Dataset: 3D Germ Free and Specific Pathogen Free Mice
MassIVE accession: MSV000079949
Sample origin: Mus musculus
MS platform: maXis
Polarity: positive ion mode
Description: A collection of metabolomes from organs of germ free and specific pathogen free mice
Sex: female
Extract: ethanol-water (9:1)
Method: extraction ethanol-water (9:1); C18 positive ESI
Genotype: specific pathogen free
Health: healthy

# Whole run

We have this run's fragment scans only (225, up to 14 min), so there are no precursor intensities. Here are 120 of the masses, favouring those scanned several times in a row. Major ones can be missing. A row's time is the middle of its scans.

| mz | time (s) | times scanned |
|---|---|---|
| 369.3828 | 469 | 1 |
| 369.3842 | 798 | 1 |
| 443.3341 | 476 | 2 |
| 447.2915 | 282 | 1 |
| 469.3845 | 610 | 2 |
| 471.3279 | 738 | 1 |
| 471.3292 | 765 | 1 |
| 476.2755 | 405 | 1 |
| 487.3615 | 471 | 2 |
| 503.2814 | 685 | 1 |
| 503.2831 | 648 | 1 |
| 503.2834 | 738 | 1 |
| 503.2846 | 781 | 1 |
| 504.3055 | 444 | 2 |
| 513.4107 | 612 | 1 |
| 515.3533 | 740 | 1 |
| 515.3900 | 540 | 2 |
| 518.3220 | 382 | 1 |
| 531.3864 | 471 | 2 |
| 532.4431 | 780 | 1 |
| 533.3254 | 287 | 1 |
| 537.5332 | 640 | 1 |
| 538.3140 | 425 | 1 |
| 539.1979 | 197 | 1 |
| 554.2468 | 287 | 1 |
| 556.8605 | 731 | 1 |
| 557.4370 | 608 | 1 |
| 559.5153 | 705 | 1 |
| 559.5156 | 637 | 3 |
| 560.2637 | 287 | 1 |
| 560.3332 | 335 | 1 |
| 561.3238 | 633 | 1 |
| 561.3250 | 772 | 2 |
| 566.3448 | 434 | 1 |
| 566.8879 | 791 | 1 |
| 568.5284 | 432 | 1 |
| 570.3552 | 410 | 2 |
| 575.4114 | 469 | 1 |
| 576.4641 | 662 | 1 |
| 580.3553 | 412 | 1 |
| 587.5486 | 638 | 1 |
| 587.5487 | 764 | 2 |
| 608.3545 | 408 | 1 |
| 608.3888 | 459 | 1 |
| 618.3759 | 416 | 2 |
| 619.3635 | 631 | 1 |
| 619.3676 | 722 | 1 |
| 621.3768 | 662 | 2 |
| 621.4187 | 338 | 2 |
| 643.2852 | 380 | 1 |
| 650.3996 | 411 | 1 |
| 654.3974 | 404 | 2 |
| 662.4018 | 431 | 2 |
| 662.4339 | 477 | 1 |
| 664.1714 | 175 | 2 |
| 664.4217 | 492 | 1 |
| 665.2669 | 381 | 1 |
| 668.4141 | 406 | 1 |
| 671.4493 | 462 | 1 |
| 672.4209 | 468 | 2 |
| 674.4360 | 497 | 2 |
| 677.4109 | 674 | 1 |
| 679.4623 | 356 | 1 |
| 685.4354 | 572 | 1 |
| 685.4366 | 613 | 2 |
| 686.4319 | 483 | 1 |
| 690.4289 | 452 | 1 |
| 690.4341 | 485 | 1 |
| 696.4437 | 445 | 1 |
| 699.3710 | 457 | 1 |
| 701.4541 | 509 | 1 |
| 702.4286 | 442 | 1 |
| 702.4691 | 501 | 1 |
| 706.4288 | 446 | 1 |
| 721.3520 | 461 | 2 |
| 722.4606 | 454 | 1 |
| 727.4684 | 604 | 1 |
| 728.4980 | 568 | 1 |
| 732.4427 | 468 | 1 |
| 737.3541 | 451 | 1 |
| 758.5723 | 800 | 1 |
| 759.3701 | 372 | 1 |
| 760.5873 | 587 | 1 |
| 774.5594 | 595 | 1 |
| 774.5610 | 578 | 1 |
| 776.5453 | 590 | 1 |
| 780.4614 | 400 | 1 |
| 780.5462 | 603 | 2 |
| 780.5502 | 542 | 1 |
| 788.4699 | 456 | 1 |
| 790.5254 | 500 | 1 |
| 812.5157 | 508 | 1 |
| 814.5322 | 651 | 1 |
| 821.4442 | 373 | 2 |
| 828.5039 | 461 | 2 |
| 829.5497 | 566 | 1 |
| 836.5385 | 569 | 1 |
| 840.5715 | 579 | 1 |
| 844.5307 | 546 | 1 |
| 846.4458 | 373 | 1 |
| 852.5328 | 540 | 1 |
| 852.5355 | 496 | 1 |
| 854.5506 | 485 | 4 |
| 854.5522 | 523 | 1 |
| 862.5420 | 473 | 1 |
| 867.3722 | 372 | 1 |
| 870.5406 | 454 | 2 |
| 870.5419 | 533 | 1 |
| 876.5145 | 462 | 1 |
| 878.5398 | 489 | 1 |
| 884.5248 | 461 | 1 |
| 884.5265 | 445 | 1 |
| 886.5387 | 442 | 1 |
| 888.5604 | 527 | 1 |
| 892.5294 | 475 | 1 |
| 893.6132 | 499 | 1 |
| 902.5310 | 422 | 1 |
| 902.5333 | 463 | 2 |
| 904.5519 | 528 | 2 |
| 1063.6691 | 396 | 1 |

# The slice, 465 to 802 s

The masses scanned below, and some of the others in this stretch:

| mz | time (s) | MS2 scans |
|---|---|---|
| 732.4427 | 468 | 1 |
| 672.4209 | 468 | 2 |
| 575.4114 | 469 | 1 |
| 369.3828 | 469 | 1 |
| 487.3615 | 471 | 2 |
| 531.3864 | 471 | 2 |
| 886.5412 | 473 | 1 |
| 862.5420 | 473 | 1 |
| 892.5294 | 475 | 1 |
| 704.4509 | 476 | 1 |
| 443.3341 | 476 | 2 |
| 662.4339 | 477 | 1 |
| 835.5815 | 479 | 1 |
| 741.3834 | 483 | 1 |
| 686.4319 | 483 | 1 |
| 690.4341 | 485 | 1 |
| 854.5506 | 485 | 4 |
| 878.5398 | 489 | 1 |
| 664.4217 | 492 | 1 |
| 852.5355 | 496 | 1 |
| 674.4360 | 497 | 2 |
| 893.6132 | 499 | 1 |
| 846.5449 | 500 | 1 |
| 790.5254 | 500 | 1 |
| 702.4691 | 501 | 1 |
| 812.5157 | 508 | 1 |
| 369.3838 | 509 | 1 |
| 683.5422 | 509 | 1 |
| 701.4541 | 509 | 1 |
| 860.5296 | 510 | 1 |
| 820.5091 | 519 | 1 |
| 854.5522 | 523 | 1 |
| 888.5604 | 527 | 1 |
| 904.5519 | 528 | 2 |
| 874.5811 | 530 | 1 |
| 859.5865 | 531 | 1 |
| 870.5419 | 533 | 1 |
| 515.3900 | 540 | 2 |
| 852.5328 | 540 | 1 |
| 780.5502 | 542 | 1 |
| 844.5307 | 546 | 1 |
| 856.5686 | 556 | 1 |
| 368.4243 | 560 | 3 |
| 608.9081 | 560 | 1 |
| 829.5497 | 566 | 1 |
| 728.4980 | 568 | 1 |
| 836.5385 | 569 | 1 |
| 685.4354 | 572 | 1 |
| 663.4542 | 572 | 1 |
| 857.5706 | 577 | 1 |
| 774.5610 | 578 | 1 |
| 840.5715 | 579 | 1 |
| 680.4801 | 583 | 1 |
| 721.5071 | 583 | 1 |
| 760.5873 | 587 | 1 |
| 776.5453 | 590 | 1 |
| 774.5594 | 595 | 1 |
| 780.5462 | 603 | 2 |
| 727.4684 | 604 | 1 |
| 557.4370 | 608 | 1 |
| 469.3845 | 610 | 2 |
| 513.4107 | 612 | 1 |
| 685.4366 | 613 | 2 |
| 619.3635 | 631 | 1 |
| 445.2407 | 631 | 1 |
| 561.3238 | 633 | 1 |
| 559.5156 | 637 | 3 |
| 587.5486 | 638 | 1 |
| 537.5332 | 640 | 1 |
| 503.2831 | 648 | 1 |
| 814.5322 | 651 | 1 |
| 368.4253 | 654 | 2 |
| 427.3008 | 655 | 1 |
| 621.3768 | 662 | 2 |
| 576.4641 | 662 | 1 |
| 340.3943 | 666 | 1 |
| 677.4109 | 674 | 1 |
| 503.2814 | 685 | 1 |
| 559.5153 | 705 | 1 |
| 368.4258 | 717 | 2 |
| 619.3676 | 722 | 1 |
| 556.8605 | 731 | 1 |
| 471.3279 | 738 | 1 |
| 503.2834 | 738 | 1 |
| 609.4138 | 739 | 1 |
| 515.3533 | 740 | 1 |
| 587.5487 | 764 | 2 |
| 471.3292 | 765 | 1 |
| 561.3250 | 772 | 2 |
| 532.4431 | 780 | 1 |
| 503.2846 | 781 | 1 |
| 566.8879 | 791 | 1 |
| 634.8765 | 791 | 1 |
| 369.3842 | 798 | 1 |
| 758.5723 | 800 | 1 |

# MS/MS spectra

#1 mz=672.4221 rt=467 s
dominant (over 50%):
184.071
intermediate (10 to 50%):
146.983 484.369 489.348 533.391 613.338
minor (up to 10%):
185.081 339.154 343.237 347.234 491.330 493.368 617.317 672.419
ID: Tentative composition C35H63NO9P+.

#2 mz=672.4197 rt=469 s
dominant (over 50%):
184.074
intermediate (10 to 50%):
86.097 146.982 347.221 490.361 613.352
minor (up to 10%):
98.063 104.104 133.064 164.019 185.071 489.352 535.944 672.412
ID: Fragments: 490.361 C24H54NNaO5P+, 164.019 C4H6NO6+, 146.982 C2H5NaO4P+, 133.064 C9H9O+, 86.097 C5H12N+. Tentative composition C33H64NNaO9P+. Confidence 0.74.

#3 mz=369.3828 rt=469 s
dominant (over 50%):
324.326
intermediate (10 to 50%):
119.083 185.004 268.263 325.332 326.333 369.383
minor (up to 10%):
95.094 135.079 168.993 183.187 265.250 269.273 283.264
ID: Losses from the precursor: C2H7N to 324.326. Assigned ions: 324.326 C21H42NO+, 268.263 C17H34NO+. Likely formula C23H48N2O ([M+H]+, ion C23H49N2O+). Confidence 0.80.
Structure candidates for C23H48N2O [M+H]+, most likely first:
Stearamidopropyl dimethylamine, CCCCCCCCCCCCCCCCCC(=O)NCCCN(C)C, p=39%
N-[3-(dimethylamino)propyl]-16-methylheptadecanamide, CC(C)CCCCCCCCCCCCCCC(=O)NCCCN(C)C, p=17%
N-[1-(dimethylamino)propan-2-yl]octadecanamide, CCCCCCCCCCCCCCCCCC(=O)NC(C)CN(C)C, p=4%
none of these, p=40%

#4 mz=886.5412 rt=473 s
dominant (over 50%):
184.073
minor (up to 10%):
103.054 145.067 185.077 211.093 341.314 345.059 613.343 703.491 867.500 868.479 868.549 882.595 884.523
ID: Tentative composition C46H81NO13P+. Confidence 0.75. Likely class: Glycerophospholipids.

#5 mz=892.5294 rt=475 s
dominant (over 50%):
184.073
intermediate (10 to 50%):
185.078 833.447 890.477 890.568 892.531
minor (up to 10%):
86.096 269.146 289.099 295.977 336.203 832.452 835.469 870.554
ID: Tentative composition C46H80NNaO12P+. This ion alone may not settle the call. Confidence 0.77.

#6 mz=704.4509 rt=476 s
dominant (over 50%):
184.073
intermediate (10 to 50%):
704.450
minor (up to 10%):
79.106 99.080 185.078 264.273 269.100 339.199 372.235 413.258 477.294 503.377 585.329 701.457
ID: Tentatively the lipid PS 30:2 (C36H66NO10P, [M+H]+). Confidence 0.57.

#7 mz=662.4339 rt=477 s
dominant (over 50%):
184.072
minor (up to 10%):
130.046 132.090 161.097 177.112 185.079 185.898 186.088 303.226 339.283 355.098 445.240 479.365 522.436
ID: Tentative composition C34H65NO9P+. A better scan would help confirm this. Confidence 0.71.

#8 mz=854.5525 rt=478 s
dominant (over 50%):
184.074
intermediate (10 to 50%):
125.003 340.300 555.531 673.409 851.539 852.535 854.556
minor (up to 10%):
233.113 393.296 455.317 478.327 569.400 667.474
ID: Assigned product ions: 673.409 C35H62O10P+, 478.327 C24H49NO6P+, 340.300 C24H38N+. Tentative composition C46H81NO11P+. Confidence 0.83. Likely class: Glycerophospholipids.

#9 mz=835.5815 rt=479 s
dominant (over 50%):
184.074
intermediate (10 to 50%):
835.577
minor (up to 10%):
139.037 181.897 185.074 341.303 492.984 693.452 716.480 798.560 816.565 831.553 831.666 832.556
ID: Tentative composition C43H84N2O11P+. A better scan would help confirm this. Confidence 0.72.

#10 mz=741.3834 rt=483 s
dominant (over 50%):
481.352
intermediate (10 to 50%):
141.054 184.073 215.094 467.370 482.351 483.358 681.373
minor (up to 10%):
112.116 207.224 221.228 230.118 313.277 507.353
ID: Peaks explained: 681.373 C40H47F2N6O2+, 313.277 C17H34FN4+. Best formula C41H47F3N8O2 as [M+H]+; not identified further.

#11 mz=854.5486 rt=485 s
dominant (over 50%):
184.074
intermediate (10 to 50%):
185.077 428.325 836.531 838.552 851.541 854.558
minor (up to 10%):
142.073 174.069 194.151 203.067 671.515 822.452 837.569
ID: Tentative composition C46H81NO11P+. A better scan would help confirm this. Confidence 0.85.

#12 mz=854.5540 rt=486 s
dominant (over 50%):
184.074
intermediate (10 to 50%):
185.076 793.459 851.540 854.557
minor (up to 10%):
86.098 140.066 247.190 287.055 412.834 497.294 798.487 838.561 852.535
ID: Fragment formulas: 798.487 C42H73NO11P+, 287.055 C15H11O6+, 247.190 C13H27O4+. Likely the lipid PC 38:6;O3 (C46H80NO11P, [M+H]+). Confidence 0.74.

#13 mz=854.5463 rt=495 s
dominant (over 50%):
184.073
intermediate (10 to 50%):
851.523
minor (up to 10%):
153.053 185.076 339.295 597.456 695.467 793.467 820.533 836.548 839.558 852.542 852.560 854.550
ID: Tentative composition C46H79NO11P+. The selected precursor is its M+2 isotope peak. Confidence 0.51.

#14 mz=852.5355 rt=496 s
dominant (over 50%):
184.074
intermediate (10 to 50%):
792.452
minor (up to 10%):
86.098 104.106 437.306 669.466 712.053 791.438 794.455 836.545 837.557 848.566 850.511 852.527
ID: Fragments: 437.306 C29H41O3+, 104.106 C5H14NO+. Tentative composition C46H79NO11P+. Confidence 0.57.

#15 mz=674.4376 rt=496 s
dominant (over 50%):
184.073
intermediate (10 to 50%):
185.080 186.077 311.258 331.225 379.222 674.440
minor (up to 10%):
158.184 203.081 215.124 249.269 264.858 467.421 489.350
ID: Tentative composition C35H65NO9P+. Confidence 0.57. Likely class: Glycerophospholipids.

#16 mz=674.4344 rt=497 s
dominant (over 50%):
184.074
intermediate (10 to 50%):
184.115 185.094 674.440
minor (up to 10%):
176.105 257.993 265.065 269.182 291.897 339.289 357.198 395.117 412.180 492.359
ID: Tentative composition C35H65NO9P+. A better scan would help confirm this. Confidence 0.73.

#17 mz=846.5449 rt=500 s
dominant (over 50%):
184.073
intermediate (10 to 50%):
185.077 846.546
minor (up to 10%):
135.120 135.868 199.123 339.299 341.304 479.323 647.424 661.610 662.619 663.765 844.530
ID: The ion is C44H81NO12P+. A better scan would help confirm this. Confidence 0.91.
Structure candidates for C44H80NO12P [M+H]+, most likely first:
CCCCCCCCCCCCCCCC(=O)OCC(COP(=O)([O-])OCC[N+](C)(C)C)OC(=O)CCCC=CCC1C2CC(OO2)C1C=CC(CCCCC)OO, p=3%
CCCCCCC=CCCCCCCCC(=O)OC(COC(=O)CCCC=CCC1C(O)CC(O)OC1C=CC(O)CCCCC)COP(=O)([O-])OCC[N+](C)(C)C, p=3%
CCCCCCC=CCCCCCCCC(=O)OCC(COP(=O)([O-])OCC[N+](C)(C)C)OC(=O)CCCC=CCC1C(O)CC(O)OC1C=CC(O)CCCCC, p=3%
CCC=CCC(O)C=CC1OC(O)CC(O)C1CC=CCCCC(=O)OC(COC(=O)CCCCCCCCCCCCCCC)COP(=O)([O-])OCC[N+](C)(C)C, p=3%
none of these, p=88%

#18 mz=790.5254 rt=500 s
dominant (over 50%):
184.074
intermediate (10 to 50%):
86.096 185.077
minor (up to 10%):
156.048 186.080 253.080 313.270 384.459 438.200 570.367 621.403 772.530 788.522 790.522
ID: Tentatively CCCCCCCCCCCCCCCC(=O)OCC(COP(=O)(O)OCCN)OC(=O)CCCC=CCC1C(O)CC(O)C1C=CC(O)CCCCC or a related isomer (C41H76NO11P, [M+H]+). A better scan would help confirm this. Confidence 0.53.
Structure candidates for C41H76NO11P [M+H]+, most likely first:
CCCCCCCCCCCCCCCC(=O)OCC(COP(=O)(O)OCCN)OC(=O)CCCC=CCC1C(O)CC(O)C1C=CC(O)CCCCC, p=11%
none of these, p=89%

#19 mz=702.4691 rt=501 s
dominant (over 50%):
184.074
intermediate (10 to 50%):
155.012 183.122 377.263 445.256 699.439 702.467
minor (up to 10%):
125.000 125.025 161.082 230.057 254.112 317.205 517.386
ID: Assigned product ions: 517.386 C32H53O5+, 445.256 C19H42O9P+, 161.082 C7H13O4+, 125.000 C2H6O4P+. Tentatively the lipid PS 31:1 (C37H70NO10P, [M+H-H2O]+). Confidence 0.57.

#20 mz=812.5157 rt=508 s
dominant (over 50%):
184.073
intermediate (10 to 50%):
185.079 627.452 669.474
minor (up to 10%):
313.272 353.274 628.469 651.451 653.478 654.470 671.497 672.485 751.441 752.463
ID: Tentative composition C45H76NNaO8P+. This ion alone may not settle the call. Confidence 0.60.

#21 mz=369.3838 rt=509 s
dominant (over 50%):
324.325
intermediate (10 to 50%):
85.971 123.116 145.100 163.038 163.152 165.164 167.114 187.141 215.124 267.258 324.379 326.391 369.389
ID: Fragment formulas: 324.325 C21H42NO+, 165.164 C12H21+, 123.116 C9H15+. Tentative composition C23H49N2O+.

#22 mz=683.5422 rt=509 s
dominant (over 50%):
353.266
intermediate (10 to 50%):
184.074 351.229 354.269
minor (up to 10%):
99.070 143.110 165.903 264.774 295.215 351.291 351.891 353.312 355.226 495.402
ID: The ion is C38H76NaO8+. A better scan would help confirm this. Confidence 0.93.

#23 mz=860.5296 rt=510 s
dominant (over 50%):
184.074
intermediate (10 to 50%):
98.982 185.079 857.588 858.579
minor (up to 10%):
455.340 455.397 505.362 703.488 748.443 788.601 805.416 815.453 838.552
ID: Tentative composition C44H79NO13P+. A better scan would help confirm this. Confidence 0.76.

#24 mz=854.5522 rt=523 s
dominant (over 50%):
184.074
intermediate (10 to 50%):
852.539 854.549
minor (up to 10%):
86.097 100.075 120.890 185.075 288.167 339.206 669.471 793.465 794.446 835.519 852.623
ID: Assigned ions: 100.075 C5H10NO+, 86.097 C5H12N+. Likely formula C46H80NO11P ([M+H]+, ion C46H81NO11P+). Confidence 0.82.

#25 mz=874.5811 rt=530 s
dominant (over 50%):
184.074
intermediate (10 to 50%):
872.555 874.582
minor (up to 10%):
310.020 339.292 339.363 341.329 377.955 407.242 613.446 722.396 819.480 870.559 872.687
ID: Assigned ions: 407.242 C23H35O6+, 339.363 C23H47O+, 310.020 C12H8NO9+. Tentative composition C46H85NO12P+. Confidence 0.57.

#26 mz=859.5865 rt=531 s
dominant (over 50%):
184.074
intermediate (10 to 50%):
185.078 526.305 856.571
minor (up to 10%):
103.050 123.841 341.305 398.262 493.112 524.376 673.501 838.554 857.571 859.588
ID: Tentative composition C46H85NO11P+. The selected precursor is its M+1 isotope peak. Confidence 0.75.

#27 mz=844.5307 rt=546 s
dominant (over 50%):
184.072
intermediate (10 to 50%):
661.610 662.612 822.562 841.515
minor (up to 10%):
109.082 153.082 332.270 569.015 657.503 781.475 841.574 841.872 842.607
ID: Tentative composition C44H79NO12P+. Confidence 0.54.

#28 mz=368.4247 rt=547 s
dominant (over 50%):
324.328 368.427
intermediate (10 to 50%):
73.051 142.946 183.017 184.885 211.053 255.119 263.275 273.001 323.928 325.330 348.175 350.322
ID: Tentative composition C25H54N+. A better scan would help confirm this. Some main peaks are unassigned, so the spectrum may be mixed.

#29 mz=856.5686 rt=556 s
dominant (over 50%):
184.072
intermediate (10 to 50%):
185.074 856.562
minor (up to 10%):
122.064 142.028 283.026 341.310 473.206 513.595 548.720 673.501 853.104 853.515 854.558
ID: The ion is C46H83NO11P+. Confidence 0.92. Likely class: Glycerophospholipids.

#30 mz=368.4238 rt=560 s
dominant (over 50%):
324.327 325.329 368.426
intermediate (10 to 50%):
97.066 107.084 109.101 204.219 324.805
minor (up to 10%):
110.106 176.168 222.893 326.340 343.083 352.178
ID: Tentative composition C25H54N+. A better scan would help confirm this. Some main peaks are unassigned, so the spectrum may be mixed.

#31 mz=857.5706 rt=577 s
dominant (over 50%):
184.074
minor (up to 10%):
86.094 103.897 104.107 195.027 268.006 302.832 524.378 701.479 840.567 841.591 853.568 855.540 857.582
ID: Tentative composition C46H83NO11P+. The selected precursor is its M+1 isotope peak. Confidence 0.62.

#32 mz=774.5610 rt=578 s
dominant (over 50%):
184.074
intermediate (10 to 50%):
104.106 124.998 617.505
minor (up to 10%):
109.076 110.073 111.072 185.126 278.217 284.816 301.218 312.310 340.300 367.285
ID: Likely the lipid PC 34:2;O (C42H80NO9P, [M+H]+). Confidence 0.74.

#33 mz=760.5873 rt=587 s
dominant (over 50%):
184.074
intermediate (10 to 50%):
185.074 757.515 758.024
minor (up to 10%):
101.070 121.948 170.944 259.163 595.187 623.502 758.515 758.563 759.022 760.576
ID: Fragments are those of a phosphatidylcholine. Mass fits PC 34:1, C42H82NO8P, as [M+H]+.

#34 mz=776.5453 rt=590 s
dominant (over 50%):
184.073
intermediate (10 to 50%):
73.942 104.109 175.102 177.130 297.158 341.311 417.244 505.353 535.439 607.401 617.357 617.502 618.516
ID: Tentatively the lipid PS 35:1 (C41H78NO10P, [M+H]+). A better scan would help confirm this. Confidence 0.58.

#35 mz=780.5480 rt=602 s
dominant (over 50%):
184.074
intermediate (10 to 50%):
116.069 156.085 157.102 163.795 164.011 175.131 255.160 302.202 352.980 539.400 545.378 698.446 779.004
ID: Likely the lipid PC 36:5 (C44H78NO8P, [M+H]+). A better scan would help confirm this. Confidence 0.79.

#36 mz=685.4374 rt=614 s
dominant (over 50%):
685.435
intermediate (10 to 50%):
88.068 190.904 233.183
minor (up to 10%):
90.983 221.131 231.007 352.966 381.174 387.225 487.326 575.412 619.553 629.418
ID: Tentative composition C42H63NaO4P+. This ion alone may not settle the call.

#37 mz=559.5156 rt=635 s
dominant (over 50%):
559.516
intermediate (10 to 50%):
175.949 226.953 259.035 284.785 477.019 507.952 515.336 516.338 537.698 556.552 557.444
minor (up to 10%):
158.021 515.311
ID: Tentative composition C34H68N2NaO2+. This ion alone may not settle the call.

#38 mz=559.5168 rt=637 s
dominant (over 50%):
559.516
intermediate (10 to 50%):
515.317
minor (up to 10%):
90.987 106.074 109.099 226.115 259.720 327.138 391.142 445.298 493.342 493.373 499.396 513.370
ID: Tentative composition C34H68N2NaO2+. This ion alone may not settle the call.

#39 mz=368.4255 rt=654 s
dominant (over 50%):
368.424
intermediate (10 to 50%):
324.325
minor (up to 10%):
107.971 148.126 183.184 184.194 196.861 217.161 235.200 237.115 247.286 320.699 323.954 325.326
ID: Tentative composition C25H54N+. A better scan would help confirm this.

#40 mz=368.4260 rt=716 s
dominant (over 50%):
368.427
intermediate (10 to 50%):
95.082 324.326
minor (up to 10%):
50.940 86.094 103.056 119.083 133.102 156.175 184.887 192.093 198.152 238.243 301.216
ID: Tentative composition C25H54N+. A better scan would help confirm this.

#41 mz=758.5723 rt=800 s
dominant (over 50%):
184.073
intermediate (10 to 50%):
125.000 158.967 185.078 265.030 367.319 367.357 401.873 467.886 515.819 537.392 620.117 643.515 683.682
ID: Assigned product ions: 537.392 C28H58O7P+, 367.357 C24H47O2+, 125.000 C2H6O4P+. Lipid: PC 34:2 (C42H80NO8P, [M+H]+).

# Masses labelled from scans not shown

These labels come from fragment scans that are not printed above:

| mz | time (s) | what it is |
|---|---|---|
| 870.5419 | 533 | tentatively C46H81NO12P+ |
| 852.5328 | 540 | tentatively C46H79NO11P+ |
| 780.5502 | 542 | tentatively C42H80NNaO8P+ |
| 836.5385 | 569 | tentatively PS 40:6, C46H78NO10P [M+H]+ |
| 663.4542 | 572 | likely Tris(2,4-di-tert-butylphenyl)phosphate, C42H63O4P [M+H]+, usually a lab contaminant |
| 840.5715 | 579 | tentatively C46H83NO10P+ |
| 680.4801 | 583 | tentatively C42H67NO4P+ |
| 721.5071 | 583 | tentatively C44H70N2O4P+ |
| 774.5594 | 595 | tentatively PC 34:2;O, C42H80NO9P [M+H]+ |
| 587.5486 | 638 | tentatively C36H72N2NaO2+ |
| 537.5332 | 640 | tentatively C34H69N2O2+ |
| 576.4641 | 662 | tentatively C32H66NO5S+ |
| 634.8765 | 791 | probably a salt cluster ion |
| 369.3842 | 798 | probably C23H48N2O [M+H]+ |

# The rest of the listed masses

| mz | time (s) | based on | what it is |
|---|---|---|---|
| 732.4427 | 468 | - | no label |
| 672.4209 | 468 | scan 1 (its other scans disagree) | tentatively C35H63NO9P+ |
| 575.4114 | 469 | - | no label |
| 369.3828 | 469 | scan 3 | probably C23H48N2O [M+H]+ |
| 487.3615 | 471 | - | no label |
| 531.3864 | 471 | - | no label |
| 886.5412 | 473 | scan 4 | tentatively C46H81NO13P+ |
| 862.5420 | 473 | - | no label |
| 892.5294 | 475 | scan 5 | tentatively C46H80NNaO12P+ |
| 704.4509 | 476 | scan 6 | tentatively PS 30:2, C36H66NO10P [M+H]+ |
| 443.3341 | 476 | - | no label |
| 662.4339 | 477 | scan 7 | tentatively C34H65NO9P+ |
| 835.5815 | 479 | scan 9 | tentatively C43H84N2O11P+ |
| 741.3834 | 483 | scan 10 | probably C41H47F3N8O2 [M+H]+ |
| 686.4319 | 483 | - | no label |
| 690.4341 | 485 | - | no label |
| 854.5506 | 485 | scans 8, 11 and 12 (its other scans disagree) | likely PC 38:6;O3, C46H80NO11P [M+H]+ |
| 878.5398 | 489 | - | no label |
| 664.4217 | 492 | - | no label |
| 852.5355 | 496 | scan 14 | tentatively C46H79NO11P+ |
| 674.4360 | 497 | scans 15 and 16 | tentatively C35H65NO9P+ |
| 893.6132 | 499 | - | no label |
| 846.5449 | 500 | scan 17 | probably C44H81NO12P+ |
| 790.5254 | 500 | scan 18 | tentatively CCCCCCCCCCCCCCCC(=O)OCC(COP(=O)(O)OCCN)OC(=O)CCCC=CCC1C(O)CC(O)C1C=CC(O)CCCCC or an isomer, C41H76NO11P [M+H]+ |
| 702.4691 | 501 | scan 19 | tentatively PS 31:1, C37H70NO10P [M+H-H2O]+ |
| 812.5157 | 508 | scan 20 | tentatively C45H76NNaO8P+ |
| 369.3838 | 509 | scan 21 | tentatively C23H49N2O+ |
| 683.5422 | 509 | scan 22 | probably C38H76NaO8+ |
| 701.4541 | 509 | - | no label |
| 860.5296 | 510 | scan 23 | tentatively C44H79NO13P+ |
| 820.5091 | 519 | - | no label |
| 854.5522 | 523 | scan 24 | probably C46H80NO11P [M+H]+ |
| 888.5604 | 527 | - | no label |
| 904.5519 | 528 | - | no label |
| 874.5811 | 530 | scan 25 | tentatively C46H85NO12P+ |
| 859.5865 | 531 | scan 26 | perhaps an isotope peak of C46H85NO11P+ |
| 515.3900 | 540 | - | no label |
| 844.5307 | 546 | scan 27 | tentatively C44H79NO12P+ |
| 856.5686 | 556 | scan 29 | C46H83NO11P+ |
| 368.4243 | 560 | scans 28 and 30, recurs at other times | tentatively C25H54N+ (the spectrum may be mixed) (perhaps background, or a peak's tail) |
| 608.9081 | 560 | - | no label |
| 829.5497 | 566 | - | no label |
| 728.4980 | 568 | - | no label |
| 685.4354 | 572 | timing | probably [M+Na]+ of the molecule that gives 663.4542 (likely Tris(2,4-di-tert-butylphenyl)phosphate), usually a lab contaminant |
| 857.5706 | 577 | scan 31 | perhaps an isotope peak of C46H83NO11P+ |
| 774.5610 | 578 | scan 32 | likely PC 34:2;O, C42H80NO9P [M+H]+ |
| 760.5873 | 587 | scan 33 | PC 34:1, C42H82NO8P [M+H]+ |
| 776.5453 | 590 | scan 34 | tentatively PS 35:1, C41H78NO10P [M+H]+ |
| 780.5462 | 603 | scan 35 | likely PC 36:5, C44H78NO8P [M+H]+ |
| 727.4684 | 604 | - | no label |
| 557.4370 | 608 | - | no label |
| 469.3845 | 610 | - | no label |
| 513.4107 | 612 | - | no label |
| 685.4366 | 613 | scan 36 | tentatively C42H63NaO4P+ |
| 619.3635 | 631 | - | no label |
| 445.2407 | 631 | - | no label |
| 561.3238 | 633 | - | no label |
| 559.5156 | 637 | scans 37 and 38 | tentatively C34H68N2NaO2+ |
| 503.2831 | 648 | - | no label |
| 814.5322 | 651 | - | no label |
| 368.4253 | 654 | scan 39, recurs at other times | tentatively C25H54N+ (perhaps background, or a peak's tail) |
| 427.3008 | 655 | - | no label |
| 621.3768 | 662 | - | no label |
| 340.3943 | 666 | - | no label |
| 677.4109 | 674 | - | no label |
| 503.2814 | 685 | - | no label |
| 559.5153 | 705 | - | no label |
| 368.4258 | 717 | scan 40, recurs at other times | tentatively C25H54N+ (perhaps background, or a peak's tail) |
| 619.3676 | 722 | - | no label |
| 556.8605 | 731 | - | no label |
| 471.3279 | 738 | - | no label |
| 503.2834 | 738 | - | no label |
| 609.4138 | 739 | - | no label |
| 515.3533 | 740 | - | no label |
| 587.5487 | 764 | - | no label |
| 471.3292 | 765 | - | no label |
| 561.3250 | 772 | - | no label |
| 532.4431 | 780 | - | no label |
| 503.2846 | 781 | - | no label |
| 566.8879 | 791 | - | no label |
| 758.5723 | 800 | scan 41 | PC 34:2, C42H80NO8P [M+H]+ |

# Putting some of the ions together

- At 572 s, 2 masses probably come from one molecule, likely Tris(2,4-di-tert-butylphenyl)phosphate (C42H63O4P), usually a lab contaminant: 663.4542 [M+H]+ and 685.4354 [M+Na]+.